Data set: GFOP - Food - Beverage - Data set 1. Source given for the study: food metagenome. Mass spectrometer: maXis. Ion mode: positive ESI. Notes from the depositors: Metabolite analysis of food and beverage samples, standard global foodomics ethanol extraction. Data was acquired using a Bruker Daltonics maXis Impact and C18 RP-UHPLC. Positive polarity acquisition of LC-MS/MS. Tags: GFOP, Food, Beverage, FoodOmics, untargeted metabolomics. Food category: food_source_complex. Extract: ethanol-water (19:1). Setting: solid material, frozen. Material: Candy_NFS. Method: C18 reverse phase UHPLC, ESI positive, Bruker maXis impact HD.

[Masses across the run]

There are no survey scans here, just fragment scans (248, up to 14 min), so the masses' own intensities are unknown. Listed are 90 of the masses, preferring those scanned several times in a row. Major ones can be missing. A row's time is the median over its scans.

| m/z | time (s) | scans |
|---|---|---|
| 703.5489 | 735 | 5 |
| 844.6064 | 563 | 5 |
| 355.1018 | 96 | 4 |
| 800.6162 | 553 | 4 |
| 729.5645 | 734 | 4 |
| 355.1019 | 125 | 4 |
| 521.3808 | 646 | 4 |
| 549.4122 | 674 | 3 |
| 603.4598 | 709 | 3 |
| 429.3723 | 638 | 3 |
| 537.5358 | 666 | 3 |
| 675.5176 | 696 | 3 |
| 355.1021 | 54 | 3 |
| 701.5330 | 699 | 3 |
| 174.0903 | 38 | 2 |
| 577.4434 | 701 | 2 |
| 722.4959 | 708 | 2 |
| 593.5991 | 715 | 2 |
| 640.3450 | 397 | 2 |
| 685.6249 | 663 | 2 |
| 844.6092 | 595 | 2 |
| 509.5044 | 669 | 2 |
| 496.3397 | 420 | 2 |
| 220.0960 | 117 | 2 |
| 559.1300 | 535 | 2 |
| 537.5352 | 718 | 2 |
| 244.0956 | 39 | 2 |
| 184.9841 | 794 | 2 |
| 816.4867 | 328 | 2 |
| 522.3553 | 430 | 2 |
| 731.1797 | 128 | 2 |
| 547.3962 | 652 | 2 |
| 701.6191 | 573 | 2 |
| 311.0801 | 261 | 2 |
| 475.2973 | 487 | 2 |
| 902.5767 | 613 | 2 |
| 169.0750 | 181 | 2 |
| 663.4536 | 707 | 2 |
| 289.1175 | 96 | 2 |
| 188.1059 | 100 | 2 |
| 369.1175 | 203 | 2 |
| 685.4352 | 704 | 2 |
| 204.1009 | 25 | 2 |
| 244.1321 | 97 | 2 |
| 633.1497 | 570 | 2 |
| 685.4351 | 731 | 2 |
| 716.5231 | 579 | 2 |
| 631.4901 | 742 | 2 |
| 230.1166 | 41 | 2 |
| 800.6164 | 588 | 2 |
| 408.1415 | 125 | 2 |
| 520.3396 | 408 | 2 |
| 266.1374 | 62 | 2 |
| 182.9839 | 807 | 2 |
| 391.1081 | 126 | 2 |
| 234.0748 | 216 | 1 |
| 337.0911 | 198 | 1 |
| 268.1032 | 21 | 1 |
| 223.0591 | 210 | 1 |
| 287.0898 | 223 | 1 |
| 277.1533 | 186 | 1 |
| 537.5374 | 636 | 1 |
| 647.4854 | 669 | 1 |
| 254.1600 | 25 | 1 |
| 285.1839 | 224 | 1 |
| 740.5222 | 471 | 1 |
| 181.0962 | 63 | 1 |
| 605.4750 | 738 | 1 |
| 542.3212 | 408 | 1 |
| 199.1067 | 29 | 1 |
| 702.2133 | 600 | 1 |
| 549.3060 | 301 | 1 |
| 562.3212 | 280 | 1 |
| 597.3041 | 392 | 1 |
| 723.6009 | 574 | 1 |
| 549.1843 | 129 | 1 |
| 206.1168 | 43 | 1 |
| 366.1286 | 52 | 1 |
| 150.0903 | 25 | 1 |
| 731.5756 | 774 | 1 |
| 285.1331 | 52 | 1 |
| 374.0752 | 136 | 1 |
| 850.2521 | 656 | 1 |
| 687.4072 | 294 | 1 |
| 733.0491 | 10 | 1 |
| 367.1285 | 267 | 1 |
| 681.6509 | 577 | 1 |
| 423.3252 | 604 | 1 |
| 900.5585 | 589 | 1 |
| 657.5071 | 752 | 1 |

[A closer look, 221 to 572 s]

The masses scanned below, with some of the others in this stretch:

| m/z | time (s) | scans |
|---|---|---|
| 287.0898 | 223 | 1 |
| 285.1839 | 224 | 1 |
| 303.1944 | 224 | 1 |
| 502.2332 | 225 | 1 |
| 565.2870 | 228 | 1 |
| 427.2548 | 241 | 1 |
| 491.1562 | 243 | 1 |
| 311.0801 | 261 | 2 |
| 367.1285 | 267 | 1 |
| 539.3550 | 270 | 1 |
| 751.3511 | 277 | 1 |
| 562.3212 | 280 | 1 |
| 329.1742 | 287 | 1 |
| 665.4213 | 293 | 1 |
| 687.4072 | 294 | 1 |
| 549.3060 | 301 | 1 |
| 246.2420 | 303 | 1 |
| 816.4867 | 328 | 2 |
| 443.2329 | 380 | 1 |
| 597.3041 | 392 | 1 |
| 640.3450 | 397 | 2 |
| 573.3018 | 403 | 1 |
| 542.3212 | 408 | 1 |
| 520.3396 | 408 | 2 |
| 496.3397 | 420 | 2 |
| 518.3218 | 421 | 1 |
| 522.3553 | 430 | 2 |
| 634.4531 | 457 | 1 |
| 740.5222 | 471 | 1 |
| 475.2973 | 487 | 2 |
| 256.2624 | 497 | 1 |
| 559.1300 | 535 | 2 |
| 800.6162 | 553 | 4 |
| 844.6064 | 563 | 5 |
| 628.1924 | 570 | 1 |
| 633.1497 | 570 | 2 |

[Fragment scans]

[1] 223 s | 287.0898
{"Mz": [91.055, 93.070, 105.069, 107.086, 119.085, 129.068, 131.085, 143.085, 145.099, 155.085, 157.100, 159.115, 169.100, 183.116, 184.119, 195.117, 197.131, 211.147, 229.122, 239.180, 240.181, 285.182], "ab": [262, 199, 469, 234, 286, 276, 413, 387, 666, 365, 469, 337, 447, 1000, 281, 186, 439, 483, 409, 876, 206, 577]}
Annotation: Low-mass fragments fit 155.085 C12H11+, 143.085 C11H11+, 131.085 C10H11+, 119.085 C9H11+, 107.086 C8H11+, 105.069 C8H9+, 93.070 C7H9+, 91.055 C7H7+. Commonly read as 91.055 (benzyl or tropylium), though other structures fit. Formula: undetermined. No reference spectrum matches.

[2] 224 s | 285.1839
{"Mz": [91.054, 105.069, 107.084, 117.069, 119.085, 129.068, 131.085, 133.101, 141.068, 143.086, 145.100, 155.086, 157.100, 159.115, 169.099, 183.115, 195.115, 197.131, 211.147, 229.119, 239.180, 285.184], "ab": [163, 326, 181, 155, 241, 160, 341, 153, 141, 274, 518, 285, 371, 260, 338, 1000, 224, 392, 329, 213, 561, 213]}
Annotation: Ion formula C19H25O2+; adduct and structure open. Estimated probability 0.99.
Fragment ions: 91.054 = C7H7+; 105.069 = C8H9+; 107.084 = C8H11+; 117.069 = C9H9+; 119.085 = C9H11+; 131.085 = C10H11+; 133.101 = C10H13+; 141.068 = C11H9+; 143.086 = C11H11+; 145.100 = C11H13+; 155.086 = C12H11+; 157.100 = C12H13+; 159.115 = C12H15+; 169.099 = C13H13+; 183.115 = C14H15+; 195.115 = C15H15+ loss of C4H10O2; 197.131 = C15H17+ loss of C4H8O2; 211.147 = C16H19+ loss of C3H6O2; 239.180 = C18H23+ loss of CH2O2; 285.184 = C19H25O2+ precursor

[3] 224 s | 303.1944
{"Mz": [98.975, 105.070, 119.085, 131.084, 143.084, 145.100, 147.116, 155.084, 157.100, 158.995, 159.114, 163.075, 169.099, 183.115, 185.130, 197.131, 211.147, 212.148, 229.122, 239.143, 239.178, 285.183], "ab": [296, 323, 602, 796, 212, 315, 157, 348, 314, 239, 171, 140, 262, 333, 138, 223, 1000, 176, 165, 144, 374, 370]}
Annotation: Ion formula C19H27O3+; adduct and structure open. Estimated probability 0.95.
Fragment ions: 105.070 = C8H9+; 119.085 = C9H11+; 131.084 = C10H11+; 143.084 = C11H11+; 145.100 = C11H13+; 147.116 = C11H15+; 155.084 = C12H11+; 157.100 = C12H13+; 163.075 = C10H11O2+; 183.115 = C14H15+; 197.131 = C15H17+; 211.147 = C16H19+ loss of C3H8O3; 229.122 = C15H17O2+ loss of C4H10O; 239.143 = C17H19O+; 239.178 = C18H23+ loss of CH2O2 + H2O; 285.183 = C19H25O2+ loss of H2O

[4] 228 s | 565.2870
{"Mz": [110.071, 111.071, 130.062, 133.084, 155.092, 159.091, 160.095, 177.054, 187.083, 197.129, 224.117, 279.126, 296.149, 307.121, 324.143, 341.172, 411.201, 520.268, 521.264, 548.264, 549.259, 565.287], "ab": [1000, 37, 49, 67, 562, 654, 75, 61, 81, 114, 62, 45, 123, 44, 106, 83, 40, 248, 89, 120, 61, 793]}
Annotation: Likely formula C28H36N8O5 ([M+H]+, ion C28H37N8O5+). Estimated probability 0.99.
Ranked candidates for C28H36N8O5 [M+H]+: CC(C)CC(NC(=O)C1CCC(=O)N1)C(=O)NC(Cc1c[nH]c2ccccc12)C(=O)NC(Cc1cnc[nH]1)C(N)=O (in silico): 12%; CCC(C)C(NC(=O)C1CCC(=O)N1)C(=O)NC(Cc1c[nH]c2ccccc12)C(=O)NC(Cc1cnc[nH]1)C(N)=O (in silico): 6%; none of these: 82%
Fragment ions: 110.071 = C5H8N3+; 155.092 = C6H11N4O+; 159.091 = C10H11N2+; 177.054 = C10H9O3+; 197.129 = C10H17N2O2+; 224.117 = C14H14N3+; 307.121 = C22H15N2+; 520.268 = C27H34N7O4+ loss of CH3NO; 521.264 = C26H33N8O4+ loss of C2H4O; 548.264 = C28H34N7O5+ loss of NH3; 549.259 = C27H33N8O5+ loss of CH4; 565.287 = C28H37N8O5+ precursor

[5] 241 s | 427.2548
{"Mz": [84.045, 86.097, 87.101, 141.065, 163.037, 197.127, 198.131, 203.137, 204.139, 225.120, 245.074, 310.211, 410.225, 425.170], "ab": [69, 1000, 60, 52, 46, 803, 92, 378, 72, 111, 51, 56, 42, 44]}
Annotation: Likely formula C20H34N4O6 ([M+H]+, ion C20H35N4O6+). Estimated probability 0.82. Class: Polypeptides.
Ranked candidates for C20H34N4O6 [M+H]+: CC(C)CC(NC(=O)C(CC(C)C)NC(=O)C1CCC(=O)N1)C(=O)NC(C)C(=O)O (in silico): 7%; CCC(C)C(NC(=O)C1CCC(=O)N1)C(=O)NC(C(=O)NC(C)C(=O)O)C(C)CC (in silico): 5%; CCC(C)C(NC(=O)C1CCC(=O)N1)C(=O)NC(CC(C)C)C(=O)NC(C)C(=O)O (in silico): 3%; none of these: 85%
Fragment ions: 84.045 = C4H6NO+; 86.097 = C5H12N+; 141.065 = C6H9N2O2+; 197.127 = C10H17N2O2+; 203.137 = C9H19N2O3+; 245.074 = C9H13N2O6+; 310.211 = C16H28N3O3+; 410.225 = C20H32N3O6+ loss of NH3

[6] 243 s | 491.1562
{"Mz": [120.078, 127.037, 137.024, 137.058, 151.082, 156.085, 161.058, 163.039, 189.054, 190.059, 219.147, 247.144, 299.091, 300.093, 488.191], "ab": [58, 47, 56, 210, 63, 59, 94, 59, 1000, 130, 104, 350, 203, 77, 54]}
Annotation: Tentative composition C24H27O11+. Estimated probability 0.58.
Fragment ions: 127.037 = C6H7O3+; 137.024 = C7H5O3+; 137.058 = C8H9O2+; 161.058 = C10H9O2+; 163.039 = C9H7O3+; 189.054 = C11H9O3+; 299.091 = C17H15O5+

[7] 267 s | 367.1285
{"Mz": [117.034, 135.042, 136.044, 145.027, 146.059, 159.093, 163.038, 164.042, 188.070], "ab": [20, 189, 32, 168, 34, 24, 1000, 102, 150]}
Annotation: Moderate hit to N-Caffeoyltryptophan, O=C(C=Cc1ccc(O)c(O)c1)NC(Cc1c[nH]c2ccccc12)C(=O)O; C20H18N2O5 as [M+H]+. The formula is firmer than the structure.
Fragment ions: 117.034 = C8H5O+; 135.042 = C8H7O2+; 145.027 = C9H5O2+; 146.059 = C9H8NO+; 163.038 = C9H7O3+; 188.070 = C11H10NO2+

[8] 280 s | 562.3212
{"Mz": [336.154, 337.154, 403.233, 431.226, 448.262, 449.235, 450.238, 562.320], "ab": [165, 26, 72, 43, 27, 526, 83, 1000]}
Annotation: Likely formula C26H45N5O7 ([M+Na]+, ion C26H45N5NaO7+). Estimated probability 0.94.
Fragment ions: 448.262 = C23H39NNaO6+; 562.320 = C26H45N5NaO7+ precursor

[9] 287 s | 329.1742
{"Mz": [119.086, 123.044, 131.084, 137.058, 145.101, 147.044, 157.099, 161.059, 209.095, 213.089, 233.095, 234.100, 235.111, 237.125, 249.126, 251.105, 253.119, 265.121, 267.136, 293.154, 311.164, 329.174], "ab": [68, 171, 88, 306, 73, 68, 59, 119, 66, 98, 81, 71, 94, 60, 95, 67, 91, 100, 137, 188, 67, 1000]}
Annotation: Ion formula C20H25O4+; adduct and structure open. Estimated probability 0.99.
Fragment ions: 119.086 = C9H11+; 123.044 = C7H7O2+; 131.084 = C10H11+; 137.058 = C8H9O2+; 145.101 = C11H13+; 147.044 = C9H7O2+; 157.099 = C12H13+; 161.059 = C10H9O2+; 209.095 = C15H13O+; 213.089 = C14H13O2+; 233.095 = C17H13O+; 235.111 = C17H15O+; 237.125 = C17H17O+ loss of C3H8O3; 249.126 = C18H17O+; 251.105 = C17H15O2+; 265.121 = C18H17O2+; 267.136 = C18H19O2+ loss of C2H6O2; 293.154 = C20H21O2+ loss of 2 H2O; 311.164 = C20H23O3+ loss of H2O; 329.174 = C20H25O4+ precursor

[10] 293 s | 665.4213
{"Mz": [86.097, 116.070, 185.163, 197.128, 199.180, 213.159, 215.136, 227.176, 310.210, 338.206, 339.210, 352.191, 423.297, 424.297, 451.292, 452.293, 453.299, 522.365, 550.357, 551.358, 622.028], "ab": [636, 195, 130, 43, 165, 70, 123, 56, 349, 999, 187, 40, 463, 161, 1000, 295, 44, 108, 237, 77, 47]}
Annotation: Likely formula C33H56N6O8 ([M+H]+, ion C33H57N6O8+). Estimated probability 0.94.
Fragment ions: 86.097 = C5H12N+; 116.070 = C5H10NO2+; 185.163 = C10H21N2O+; 197.128 = C10H17N2O2+; 199.180 = C11H23N2O+; 213.159 = C11H21N2O2+; 227.176 = C12H23N2O2+; 310.210 = C16H28N3O3+; 338.206 = C17H28N3O4+; 451.292 = C23H39N4O5+; 550.357 = C28H48N5O6+

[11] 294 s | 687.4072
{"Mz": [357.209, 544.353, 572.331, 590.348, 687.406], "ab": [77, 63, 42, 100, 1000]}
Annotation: Appears at about the same time as scan 10, and together they fit one molecule, C33H56N6O8, as [M+H]+ there and [M+Na]+ here. That would make the ion C33H56N6NaO8+.

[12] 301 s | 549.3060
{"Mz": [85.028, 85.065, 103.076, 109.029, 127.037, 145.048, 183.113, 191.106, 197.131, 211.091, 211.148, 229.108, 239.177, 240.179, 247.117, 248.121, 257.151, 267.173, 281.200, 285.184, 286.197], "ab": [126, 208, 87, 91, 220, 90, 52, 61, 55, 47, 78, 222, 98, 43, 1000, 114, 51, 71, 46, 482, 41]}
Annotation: Ion formula C30H45O9+; adduct and structure open. Estimated probability 0.98. Class: Prenol lipids.
Ranked candidates for C30H46O10 [M+H-H2O]+: C=C1C2CCC3C4(C)CC(OC5OC(CO)C(O)C(O)C5OC(=O)CC(C)C)CC(C(=O)O)C4CCC3(C2)C1O: 8%; C=C1C2CCC3C4(C)CC(OC5OC(COC(=O)CC(C)C)C(O)C(O)C5O)CC(C(=O)O)C4CCC3(C2)C1O: 6%; none of these: 86%
Fragment ions: 85.028 = C4H5O2+; 85.065 = C5H9O+; 103.076 = C5H11O2+; 109.029 = C6H5O2+; 127.037 = C6H7O3+; 145.048 = C6H9O4+; 191.106 = C12H15O2+; 197.131 = C15H17+; 211.148 = C16H19+; 229.108 = C11H17O5+; 239.177 = C18H23+; 247.117 = C11H19O6+; 257.151 = C17H21O2+; 267.173 = C19H23O+; 285.184 = C19H25O2+

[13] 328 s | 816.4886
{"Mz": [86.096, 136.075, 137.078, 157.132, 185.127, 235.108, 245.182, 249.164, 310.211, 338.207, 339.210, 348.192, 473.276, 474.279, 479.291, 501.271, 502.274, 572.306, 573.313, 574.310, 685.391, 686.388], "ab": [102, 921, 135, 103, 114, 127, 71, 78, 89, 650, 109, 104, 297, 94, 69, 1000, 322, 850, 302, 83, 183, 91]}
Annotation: Likely formula C41H65N7O10 ([M+H]+, ion C41H66N7O10+). Estimated probability 0.75.
Fragment ions: 86.096 = C5H12N+; 136.075 = C8H10NO+; 157.132 = C8H17N2O+; 185.127 = C9H17N2O2+; 235.108 = C12H15N2O3+; 310.211 = C16H28N3O3+

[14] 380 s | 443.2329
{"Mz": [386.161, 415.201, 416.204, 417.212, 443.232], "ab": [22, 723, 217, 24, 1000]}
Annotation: Tentative composition C28H31N2O3+. Estimated probability 0.85. Class: Benzopyrans.
Fragment ions: 415.201 = C26H27N2O3+ loss of C2H4; 443.232 = C28H31N2O3+ precursor

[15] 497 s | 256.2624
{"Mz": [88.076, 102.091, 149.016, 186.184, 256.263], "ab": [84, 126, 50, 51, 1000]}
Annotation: Likely formula C16H33NO ([M+H]+, ion C16H34NO+). Estimated probability 0.91.
Ranked candidates for C16H33NO [M+H]+: N-(3-methylbutyl)undecanamide, CCCCCCCCCCC(=O)NCCC(C)C: 11%; amylamine-C11:0, CCCCCCCCCCC(=O)NCCCCC: 10%; N-dodecylbutanamide, CCCCCCCCCCCCNC(=O)CCC: 4%; N-tetradecylacetamide, CCCCCCCCCCCCCCNC(C)=O: 3%; none of these: 72%
Fragment ions: 88.076 = C4H10NO+; 102.091 = C5H12NO+; 186.184 = C11H24NO+ loss of C5H10; 256.263 = C16H34NO+ precursor

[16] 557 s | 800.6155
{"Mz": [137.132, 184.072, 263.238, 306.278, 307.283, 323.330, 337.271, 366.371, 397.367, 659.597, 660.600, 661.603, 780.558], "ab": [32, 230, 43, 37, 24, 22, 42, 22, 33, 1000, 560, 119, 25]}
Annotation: Ion formula C45H87NO8P+; adduct and structure open. Estimated probability 1.00. Class: Glycerophospholipids.
Fragment ions: 184.072 = C5H15NO4P+; 263.238 = C18H31O+; 337.271 = C21H37O3+; 659.597 = C43H79O4+; 660.600 = C39H83NO4P+

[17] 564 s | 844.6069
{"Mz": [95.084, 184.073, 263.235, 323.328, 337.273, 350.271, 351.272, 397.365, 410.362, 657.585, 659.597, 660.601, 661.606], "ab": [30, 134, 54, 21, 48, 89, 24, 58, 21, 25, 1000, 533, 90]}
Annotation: phosphatidylserine; PS 40:2; C46H86NO10P; [M+H]+.
Fragment ions: 263.235 = C18H31O+; 337.273 = C21H37O3+; 397.365 = C25H49O3+; 659.597 = C43H79O4+; 660.601 = C39H83NO4P+

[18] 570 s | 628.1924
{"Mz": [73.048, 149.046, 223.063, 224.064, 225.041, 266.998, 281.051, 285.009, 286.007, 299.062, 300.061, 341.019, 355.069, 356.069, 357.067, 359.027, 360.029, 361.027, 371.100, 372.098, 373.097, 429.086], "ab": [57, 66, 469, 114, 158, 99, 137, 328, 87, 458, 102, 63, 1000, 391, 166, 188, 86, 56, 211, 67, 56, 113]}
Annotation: Level 4: C27H34NO16+.
Fragment ions: 266.998 = C7H7O11+; 281.051 = C9H13O10+; 285.009 = C7H9O12+; 373.097 = C12H21O13+; 429.086 = C14H21O15+

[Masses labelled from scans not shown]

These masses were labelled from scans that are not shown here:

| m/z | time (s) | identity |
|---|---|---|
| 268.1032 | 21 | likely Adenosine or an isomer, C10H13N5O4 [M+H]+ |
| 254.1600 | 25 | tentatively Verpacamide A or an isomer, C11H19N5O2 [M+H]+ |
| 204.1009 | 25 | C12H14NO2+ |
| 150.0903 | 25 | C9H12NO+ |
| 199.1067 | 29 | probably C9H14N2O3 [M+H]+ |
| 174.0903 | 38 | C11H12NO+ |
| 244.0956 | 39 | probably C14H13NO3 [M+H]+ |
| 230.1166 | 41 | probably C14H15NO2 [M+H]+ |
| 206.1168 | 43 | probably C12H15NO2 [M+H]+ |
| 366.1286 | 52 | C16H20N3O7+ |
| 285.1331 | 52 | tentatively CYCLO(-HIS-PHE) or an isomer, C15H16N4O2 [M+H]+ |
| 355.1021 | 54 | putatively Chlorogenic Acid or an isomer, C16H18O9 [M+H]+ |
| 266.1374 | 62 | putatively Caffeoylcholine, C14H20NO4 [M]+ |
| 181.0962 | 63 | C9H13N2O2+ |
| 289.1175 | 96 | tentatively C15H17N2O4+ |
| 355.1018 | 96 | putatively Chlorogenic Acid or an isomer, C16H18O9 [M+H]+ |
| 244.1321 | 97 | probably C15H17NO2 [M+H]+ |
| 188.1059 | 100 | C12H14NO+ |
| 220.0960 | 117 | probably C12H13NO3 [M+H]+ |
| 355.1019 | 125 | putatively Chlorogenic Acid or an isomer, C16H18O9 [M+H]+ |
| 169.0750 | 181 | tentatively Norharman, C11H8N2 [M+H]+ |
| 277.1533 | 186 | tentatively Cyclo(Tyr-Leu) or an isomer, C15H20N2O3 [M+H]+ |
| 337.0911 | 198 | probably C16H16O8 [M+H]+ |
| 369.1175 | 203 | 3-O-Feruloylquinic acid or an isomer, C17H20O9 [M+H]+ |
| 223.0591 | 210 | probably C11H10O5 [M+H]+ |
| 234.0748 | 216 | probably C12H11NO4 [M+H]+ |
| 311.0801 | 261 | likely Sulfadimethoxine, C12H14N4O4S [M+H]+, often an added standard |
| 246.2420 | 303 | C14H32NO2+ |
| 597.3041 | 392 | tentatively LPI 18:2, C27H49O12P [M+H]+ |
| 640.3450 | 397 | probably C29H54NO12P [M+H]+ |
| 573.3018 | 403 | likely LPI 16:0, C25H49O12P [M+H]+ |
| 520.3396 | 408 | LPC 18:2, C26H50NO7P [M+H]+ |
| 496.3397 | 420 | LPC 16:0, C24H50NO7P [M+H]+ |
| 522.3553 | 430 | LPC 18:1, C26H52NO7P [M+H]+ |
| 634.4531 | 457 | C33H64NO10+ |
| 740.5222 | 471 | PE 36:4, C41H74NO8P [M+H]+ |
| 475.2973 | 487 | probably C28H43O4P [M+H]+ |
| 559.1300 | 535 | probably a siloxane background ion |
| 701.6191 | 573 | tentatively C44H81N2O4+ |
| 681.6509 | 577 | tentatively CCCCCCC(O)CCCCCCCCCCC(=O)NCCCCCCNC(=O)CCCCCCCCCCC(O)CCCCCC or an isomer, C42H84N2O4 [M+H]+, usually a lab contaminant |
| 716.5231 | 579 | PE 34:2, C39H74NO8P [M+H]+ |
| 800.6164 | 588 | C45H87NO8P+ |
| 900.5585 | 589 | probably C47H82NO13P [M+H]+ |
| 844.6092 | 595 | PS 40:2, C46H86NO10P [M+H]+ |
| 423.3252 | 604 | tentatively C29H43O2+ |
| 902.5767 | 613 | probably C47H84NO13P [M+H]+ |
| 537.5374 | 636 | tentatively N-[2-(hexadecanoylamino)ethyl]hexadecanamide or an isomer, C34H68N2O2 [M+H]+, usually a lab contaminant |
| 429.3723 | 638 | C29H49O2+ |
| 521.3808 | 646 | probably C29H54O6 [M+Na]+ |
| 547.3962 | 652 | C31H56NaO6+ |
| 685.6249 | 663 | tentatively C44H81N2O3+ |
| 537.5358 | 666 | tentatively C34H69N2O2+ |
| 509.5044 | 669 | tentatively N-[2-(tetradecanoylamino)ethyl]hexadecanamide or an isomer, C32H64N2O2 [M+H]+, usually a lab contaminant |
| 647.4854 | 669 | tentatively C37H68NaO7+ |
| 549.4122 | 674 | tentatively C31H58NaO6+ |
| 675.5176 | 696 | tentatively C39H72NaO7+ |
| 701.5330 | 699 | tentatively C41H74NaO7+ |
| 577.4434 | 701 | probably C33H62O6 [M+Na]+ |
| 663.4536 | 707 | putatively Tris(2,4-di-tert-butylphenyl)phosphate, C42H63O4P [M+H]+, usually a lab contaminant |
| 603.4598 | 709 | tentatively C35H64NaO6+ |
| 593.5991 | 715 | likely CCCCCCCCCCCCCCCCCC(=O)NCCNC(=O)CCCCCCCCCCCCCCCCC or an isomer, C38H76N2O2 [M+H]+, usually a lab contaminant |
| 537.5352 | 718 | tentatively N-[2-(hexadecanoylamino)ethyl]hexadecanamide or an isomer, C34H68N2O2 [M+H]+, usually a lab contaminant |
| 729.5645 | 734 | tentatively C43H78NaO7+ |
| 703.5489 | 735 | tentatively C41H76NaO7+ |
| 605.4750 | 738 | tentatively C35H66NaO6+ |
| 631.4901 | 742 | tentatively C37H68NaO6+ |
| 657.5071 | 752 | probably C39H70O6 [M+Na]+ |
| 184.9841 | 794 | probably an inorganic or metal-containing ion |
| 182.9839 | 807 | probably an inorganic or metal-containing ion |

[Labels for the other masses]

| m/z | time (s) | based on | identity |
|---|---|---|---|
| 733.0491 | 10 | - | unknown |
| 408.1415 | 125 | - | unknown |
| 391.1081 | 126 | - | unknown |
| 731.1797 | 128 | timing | probably [2M+Na]+ of the molecule that gives 355.1019 (putatively Chlorogenic Acid or an isomer) |
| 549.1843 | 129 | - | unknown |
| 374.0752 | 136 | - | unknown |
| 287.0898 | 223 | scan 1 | unknown |
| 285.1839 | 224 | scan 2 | C19H25O2+ |
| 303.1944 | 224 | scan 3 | C19H27O3+ |
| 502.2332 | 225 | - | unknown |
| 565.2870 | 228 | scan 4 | probably C28H36N8O5 [M+H]+ |
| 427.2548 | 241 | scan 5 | probably C20H34N4O6 [M+H]+ |
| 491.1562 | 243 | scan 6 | tentatively C24H27O11+ |
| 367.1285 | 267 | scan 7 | tentatively N-Caffeoyltryptophan or an isomer, C20H18N2O5 [M+H]+ |
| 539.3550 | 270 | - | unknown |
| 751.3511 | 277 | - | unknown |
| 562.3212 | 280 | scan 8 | probably C26H45N5O7 [M+Na]+ |
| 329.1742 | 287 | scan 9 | C20H25O4+ |
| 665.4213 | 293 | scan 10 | probably C33H56N6O8 [M+H]+ |
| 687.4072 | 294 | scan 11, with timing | probably [M+Na]+ of the molecule that gives 665.4213 (C33H56N6O8) |
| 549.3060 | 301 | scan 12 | C30H45O9+ |
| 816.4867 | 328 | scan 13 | probably C41H65N7O10 [M+H]+ |
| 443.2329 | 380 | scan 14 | tentatively C28H31N2O3+ |
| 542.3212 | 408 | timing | probably [M+Na]+ of the molecule that gives 520.3396 (LPC 18:2) |
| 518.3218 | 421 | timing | probably [M+Na]+ of the molecule that gives 496.3397 (LPC 16:0) |
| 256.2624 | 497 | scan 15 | probably C16H33NO [M+H]+ |
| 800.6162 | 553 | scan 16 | C45H87NO8P+ |
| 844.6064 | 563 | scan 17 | PS 40:2, C46H86NO10P [M+H]+ |
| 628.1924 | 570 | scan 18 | C27H34NO16+ |
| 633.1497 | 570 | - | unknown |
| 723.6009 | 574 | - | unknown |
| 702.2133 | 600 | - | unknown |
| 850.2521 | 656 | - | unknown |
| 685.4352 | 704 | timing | probably [M+Na]+ of the molecule that gives 663.4536 (putatively Tris(2,4-di-tert-butylphenyl)phosphate), usually a lab contaminant |
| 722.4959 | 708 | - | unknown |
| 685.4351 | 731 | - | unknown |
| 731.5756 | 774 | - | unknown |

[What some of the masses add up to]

- At 125 s, 2 masses probably come from one molecule, putatively Chlorogenic Acid or an isomer (C16H18O9): 355.1019 [M+H]+ and 731.1797 [2M+Na]+.
- At 293 s, 2 masses probably come from one molecule, C33H56N6O8: 665.4213 [M+H]+ and 687.4072 [M+Na]+.
- At 408 s, 2 masses probably come from one molecule, LPC 18:2 (C26H50NO7P): 520.3396 [M+H]+ and 542.3212 [M+Na]+.
- At 420 s, 2 masses probably come from one molecule, LPC 16:0 (C24H50NO7P): 496.3397 [M+H]+ and 518.3218 [M+Na]+.
- At 707 s, 2 masses probably come from one molecule, putatively Tris(2,4-di-tert-butylphenyl)phosphate (C42H63O4P), usually a lab contaminant: 663.4536 [M+H]+ and 685.4352 [M+Na]+.